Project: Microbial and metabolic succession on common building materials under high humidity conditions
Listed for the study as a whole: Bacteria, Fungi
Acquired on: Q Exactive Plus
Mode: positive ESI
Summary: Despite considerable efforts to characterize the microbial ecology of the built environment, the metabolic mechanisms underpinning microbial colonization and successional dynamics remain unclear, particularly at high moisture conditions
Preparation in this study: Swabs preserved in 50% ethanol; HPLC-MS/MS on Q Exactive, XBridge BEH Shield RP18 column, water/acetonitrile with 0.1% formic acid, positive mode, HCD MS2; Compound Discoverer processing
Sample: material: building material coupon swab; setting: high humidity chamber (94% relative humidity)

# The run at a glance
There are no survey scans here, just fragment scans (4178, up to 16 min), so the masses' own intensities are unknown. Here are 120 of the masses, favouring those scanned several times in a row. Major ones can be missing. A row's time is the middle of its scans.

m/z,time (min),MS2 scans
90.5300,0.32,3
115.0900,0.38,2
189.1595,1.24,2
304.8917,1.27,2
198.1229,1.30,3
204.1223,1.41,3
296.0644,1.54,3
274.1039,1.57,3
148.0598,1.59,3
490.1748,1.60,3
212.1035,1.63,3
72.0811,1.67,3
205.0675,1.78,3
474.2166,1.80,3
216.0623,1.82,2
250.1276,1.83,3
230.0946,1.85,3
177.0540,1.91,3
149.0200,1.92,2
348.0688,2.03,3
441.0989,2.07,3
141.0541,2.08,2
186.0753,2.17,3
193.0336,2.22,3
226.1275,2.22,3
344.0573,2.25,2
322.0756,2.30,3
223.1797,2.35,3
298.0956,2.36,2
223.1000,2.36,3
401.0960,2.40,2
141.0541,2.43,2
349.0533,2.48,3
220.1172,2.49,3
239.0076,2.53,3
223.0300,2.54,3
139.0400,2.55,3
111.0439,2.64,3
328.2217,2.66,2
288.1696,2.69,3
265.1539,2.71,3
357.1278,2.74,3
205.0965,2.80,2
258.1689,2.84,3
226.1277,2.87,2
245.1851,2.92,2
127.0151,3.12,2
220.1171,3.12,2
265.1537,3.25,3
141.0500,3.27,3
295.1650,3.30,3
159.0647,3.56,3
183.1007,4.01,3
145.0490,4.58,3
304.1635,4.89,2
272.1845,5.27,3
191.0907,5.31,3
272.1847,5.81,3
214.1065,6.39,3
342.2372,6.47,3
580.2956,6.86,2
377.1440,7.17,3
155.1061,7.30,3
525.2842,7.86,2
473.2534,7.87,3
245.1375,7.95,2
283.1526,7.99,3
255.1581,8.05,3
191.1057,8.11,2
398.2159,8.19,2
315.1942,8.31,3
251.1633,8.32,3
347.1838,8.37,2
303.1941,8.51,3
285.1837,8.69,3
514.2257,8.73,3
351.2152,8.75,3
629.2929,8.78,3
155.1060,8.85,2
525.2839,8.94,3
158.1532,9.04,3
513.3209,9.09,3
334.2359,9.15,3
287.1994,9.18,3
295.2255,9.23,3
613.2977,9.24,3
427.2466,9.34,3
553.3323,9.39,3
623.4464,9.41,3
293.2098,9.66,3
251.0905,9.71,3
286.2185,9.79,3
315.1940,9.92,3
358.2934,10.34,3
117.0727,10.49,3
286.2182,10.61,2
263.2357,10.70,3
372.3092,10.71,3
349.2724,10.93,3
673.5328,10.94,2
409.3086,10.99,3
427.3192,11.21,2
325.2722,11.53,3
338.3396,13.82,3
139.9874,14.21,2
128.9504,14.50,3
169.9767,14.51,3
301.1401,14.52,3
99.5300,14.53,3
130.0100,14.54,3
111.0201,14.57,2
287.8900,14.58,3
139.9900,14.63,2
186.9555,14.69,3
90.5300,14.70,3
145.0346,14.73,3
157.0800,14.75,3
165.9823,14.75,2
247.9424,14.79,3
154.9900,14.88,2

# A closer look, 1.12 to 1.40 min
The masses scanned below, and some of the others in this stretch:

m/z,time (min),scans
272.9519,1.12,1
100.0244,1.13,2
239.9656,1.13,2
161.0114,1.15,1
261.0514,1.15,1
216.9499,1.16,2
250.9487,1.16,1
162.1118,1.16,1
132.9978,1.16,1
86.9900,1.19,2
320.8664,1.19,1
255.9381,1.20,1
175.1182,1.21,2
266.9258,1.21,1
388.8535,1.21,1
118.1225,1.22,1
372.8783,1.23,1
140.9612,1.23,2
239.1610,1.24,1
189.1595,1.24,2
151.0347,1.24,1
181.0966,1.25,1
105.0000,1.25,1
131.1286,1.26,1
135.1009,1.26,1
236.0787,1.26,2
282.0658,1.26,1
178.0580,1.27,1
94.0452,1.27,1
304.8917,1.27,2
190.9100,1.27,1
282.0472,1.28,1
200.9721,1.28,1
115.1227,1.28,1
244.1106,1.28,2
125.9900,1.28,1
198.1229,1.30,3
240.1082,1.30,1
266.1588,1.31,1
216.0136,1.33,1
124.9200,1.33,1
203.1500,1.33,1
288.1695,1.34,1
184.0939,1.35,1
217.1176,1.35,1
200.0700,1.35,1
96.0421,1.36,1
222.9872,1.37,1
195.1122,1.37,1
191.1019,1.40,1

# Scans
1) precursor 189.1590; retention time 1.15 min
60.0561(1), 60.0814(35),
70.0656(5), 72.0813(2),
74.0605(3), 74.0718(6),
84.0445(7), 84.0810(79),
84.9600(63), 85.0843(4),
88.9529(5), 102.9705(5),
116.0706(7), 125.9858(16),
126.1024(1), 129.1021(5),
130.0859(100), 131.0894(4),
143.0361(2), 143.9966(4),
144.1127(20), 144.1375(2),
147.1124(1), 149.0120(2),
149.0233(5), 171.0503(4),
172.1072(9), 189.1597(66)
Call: Fragment formulas: 130.0859 C6H12NO2+, 84.0810 C5H10N+. Ion formula C9H21N2O2+; adduct and structure open. Class: Carboxylic acids and derivatives.

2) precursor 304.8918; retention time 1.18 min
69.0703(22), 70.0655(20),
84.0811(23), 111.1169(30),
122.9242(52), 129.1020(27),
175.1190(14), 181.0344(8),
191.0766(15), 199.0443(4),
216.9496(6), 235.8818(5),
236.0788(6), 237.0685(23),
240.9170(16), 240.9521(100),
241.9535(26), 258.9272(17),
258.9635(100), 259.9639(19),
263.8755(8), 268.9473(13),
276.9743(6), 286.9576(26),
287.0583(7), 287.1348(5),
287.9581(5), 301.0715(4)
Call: Likely inorganic or metal-containing ion.

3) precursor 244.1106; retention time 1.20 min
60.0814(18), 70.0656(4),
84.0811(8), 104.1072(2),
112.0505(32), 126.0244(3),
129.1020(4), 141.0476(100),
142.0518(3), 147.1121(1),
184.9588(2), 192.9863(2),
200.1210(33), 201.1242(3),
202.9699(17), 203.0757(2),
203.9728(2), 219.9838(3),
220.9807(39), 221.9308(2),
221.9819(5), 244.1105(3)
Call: Precursor loses CO2 to 200.1210. Assigned ions: 200.1210 C9H18N3S+, 141.0476 C6H9N2S+. [M+H]+ of C10H17N3O2S; best candidate, uncertain: S-methyl-ergothioneine, CSc1ncc(CC(C(=O)[O-])[N+](C)(C)C)[nH]1. Class: Carboxylic acids and derivatives.
Ranked candidates for C10H17N3O2S [M+H]+:
0.69 S-methyl-ergothioneine, CSc1ncc(CC(C(=O)[O-])[N+](C)(C)C)[nH]1
0.31 other

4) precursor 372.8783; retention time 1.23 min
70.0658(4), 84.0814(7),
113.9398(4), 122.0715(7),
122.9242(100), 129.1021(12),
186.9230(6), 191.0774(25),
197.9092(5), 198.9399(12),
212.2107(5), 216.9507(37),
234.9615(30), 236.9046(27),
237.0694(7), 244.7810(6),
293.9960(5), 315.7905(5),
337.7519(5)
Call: Likely inorganic or metal-containing ion.

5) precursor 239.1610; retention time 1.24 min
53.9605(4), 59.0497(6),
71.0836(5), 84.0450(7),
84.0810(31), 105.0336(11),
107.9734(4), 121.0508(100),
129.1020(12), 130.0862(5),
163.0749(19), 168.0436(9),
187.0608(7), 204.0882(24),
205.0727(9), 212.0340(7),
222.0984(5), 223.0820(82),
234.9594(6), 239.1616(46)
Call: Small ions: 121.0508 C5H5N4+, 59.0497 C3H7O+.

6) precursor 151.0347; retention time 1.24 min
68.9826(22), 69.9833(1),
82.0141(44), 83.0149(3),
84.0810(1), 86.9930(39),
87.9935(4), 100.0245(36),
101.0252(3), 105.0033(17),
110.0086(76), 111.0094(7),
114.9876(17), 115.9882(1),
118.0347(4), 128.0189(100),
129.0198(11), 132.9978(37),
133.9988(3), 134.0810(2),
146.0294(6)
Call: Probably not a sample metabolite as such: magnesium adduct ion, MgC5H7N2O2+. A better scan would help confirm this.

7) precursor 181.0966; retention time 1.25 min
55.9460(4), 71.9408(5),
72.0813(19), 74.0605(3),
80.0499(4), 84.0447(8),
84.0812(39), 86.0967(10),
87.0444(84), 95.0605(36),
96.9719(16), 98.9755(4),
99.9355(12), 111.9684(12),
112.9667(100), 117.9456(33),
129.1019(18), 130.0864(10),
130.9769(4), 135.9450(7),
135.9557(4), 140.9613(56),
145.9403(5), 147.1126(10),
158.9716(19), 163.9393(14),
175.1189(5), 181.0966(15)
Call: Fragments: 87.0444 C4H7O2+, 84.0812 C5H10N+. Ion formula probably C9H13N2O2+. Some main peaks are unassigned, so the spectrum may be mixed.

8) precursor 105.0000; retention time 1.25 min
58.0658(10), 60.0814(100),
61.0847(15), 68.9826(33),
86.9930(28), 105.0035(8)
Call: Not annotated.

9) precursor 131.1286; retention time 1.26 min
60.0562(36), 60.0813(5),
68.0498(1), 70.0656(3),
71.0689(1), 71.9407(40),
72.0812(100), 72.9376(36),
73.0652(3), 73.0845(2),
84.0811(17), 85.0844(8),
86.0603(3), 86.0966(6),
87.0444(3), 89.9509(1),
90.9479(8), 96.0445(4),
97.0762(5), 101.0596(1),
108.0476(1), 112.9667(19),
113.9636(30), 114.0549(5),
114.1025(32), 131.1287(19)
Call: Precursor loses NH3 to 114.1025. Fragment formulas: 114.1025 C5H12N3+, 72.0812 C4H10N+. [M+H]+ of C5H14N4; best candidate, uncertain: Agmatine, N=C(N)NCCCCN. Class: Organonitrogen compounds.
Ranked candidates for C5H14N4 [M+H]+:
0.53 Agmatine, N=C(N)NCCCCN
0.47 other

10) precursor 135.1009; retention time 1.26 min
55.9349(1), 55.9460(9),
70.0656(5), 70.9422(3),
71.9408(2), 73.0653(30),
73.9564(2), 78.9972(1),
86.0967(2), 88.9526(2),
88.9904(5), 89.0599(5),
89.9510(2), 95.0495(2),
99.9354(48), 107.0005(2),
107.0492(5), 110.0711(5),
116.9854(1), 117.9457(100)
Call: Fragments: 89.0599 C4H9O2+, 73.0653 C4H9O+. Ion formula C6H15O3+; adduct and structure open. Some main peaks are unassigned, so the spectrum may be mixed.

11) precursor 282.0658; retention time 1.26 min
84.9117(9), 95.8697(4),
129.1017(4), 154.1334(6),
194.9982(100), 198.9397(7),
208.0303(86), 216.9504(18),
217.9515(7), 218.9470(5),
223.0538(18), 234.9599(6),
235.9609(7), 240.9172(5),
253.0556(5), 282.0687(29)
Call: Comes out with scan 3, and the two masses fit one molecule, C10H17N3O2S, as [M+H]+ there and [M+K]+ here. So this ion is probably C10H17KN3O2S+.

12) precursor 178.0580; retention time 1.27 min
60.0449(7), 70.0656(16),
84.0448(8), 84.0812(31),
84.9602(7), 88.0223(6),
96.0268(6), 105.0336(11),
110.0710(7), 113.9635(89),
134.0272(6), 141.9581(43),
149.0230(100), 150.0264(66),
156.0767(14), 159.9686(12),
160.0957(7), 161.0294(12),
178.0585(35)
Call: Precursor loses C2H4 to 150.0264. Small ions: 110.0710 C5H8N3+, 84.0448 C4H6NO+, 70.0656 C4H8N+, 60.0449 C2H6NO+. Possible markers: 70.0656 (proline immonium).

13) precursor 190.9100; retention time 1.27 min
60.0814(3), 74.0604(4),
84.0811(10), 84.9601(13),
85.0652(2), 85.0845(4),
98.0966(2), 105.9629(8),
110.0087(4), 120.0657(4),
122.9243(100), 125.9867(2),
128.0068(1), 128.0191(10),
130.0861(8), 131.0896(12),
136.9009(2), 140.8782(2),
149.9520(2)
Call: Likely inorganic or metal-containing ion. A better scan would help confirm this.

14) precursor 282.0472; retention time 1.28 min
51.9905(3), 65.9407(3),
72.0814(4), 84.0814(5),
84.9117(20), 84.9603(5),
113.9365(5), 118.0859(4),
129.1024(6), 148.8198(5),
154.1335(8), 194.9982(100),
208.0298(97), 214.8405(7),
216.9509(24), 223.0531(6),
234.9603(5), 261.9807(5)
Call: Small ions: 129.1024 C6H13N2O+.

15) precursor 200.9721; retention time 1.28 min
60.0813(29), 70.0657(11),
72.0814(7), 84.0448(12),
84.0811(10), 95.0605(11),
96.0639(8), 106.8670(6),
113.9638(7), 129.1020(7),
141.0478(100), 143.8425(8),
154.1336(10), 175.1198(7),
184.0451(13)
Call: Unknown.

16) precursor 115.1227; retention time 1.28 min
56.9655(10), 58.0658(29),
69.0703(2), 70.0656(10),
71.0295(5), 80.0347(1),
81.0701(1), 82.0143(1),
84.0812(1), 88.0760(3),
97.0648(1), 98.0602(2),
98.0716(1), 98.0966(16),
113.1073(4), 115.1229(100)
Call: Peaks explained: 98.0966 C6H12N+, 70.0656 C4H8N+, 69.0703 C5H9+, 58.0658 C3H8N+. Ion formula C6H15N2+; adduct and structure open.

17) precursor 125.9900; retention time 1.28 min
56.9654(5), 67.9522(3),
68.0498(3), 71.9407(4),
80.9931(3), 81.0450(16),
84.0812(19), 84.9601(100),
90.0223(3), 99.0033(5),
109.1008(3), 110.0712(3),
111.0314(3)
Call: Likely inorganic or metal-containing ion.

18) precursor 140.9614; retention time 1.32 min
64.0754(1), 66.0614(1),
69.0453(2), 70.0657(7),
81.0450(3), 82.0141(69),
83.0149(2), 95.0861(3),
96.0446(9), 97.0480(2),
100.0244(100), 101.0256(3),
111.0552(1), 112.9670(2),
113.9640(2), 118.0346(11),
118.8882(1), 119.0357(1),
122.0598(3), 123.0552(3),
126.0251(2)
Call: Not annotated.

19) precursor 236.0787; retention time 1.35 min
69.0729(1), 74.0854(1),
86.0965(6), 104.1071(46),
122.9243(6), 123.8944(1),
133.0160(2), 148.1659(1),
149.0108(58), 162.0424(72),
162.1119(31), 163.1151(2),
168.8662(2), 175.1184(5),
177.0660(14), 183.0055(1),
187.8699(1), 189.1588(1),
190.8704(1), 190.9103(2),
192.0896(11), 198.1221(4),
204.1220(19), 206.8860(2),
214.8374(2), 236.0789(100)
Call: Precursor loses CO2 to 192.0896. [M+K]+ of C9H15N3O2; best candidate, uncertain: Hercynine, C[N+](C)(C)C(Cc1cnc[nH]1)C(=O)[O-]. Class: Carboxylic acids and derivatives. This ion alone may not settle the call.

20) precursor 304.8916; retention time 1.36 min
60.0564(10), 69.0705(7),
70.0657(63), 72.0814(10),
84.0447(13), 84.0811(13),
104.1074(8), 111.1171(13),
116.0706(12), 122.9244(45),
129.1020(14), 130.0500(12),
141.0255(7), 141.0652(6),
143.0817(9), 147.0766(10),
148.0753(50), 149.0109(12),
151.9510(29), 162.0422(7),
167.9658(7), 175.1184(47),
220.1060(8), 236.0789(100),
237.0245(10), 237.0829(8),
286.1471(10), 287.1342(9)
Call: Likely inorganic or metal-containing ion. A better scan would help confirm this.

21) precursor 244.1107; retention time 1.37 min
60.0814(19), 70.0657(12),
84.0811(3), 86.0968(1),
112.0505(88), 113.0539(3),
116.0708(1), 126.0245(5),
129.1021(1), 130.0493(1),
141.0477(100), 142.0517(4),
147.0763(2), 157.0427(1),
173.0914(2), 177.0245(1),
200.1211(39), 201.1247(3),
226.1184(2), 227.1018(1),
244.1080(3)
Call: Precursor loses CO2 to 200.1211. Fragment formulas: 200.1211 C9H18N3S+, 141.0477 C6H9N2S+, 112.0505 C4H6N3O+, 70.0657 C4H8N+, 60.0814 C3H10N+. Likely S-methyl-ergothioneine, CSc1ncc(CC(C(=O)[O-])[N+](C)(C)C)[nH]1 (C10H17N3O2S, [M+H]+). Class: Carboxylic acids and derivatives.
Ranked candidates for C10H17N3O2S [M+H]+:
0.71 S-methyl-ergothioneine, CSc1ncc(CC(C(=O)[O-])[N+](C)(C)C)[nH]1
0.29 other

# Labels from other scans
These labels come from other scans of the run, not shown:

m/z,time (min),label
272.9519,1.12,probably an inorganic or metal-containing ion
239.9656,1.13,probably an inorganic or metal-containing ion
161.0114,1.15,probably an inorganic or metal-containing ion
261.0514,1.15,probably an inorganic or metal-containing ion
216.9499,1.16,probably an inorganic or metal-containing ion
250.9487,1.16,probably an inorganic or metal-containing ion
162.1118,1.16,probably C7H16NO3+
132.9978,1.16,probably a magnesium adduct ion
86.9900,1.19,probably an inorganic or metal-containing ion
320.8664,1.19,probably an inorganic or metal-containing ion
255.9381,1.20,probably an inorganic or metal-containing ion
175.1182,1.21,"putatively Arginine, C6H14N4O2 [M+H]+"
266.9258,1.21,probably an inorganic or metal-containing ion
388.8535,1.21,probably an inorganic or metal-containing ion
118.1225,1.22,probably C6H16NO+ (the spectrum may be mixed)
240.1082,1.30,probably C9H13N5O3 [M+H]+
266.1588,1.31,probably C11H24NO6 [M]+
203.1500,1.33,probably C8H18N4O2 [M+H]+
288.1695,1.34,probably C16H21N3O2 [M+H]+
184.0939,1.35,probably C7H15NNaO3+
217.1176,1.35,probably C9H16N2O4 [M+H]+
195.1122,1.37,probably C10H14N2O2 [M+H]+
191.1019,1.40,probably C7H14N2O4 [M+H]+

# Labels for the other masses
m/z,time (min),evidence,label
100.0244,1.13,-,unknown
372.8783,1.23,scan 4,probably an inorganic or metal-containing ion
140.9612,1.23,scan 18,unknown
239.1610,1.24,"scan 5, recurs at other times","unknown (perhaps background, or a peak's tail)"
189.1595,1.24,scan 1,C9H21N2O2+
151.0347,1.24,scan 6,probably a magnesium adduct ion
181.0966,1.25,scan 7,tentatively C9H13N2O2+ (the spectrum may be mixed)
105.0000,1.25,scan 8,unknown
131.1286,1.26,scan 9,"tentatively Agmatine, C5H14N4 [M+H]+"
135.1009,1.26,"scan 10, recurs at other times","probably C6H15O3+ (the spectrum may be mixed) (perhaps background, or a peak's tail)"
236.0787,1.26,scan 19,"tentatively Hercynine, C9H15N3O2 [M+K]+"
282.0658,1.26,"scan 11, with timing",probably [M+K]+ of the molecule that gives 244.1106 (likely S-methyl-ergothioneine)
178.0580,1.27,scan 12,unknown
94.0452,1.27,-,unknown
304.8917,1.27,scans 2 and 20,probably an inorganic or metal-containing ion
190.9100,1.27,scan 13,probably an inorganic or metal-containing ion
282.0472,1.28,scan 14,unknown
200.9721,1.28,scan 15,unknown
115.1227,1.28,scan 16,C6H15N2+
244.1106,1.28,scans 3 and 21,"likely S-methyl-ergothioneine, C10H17N3O2S [M+H]+"
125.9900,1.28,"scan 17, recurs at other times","probably an inorganic or metal-containing ion (perhaps background, or a peak's tail)"
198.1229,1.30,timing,probably [M+H]+ of the molecule that gives 236.0787 (tentatively Hercynine)
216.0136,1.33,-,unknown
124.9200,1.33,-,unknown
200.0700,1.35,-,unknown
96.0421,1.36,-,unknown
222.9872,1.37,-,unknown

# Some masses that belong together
- At 1.26 min, 2 masses probably come from one molecule, tentatively Hercynine (C9H15N3O2): 236.0787 [M+K]+ and 198.1229 [M+H]+.
- At 1.28 min, 2 masses probably come from one molecule, likely S-methyl-ergothioneine (C10H17N3O2S): 244.1106 [M+H]+ and 282.0658 [M+K]+.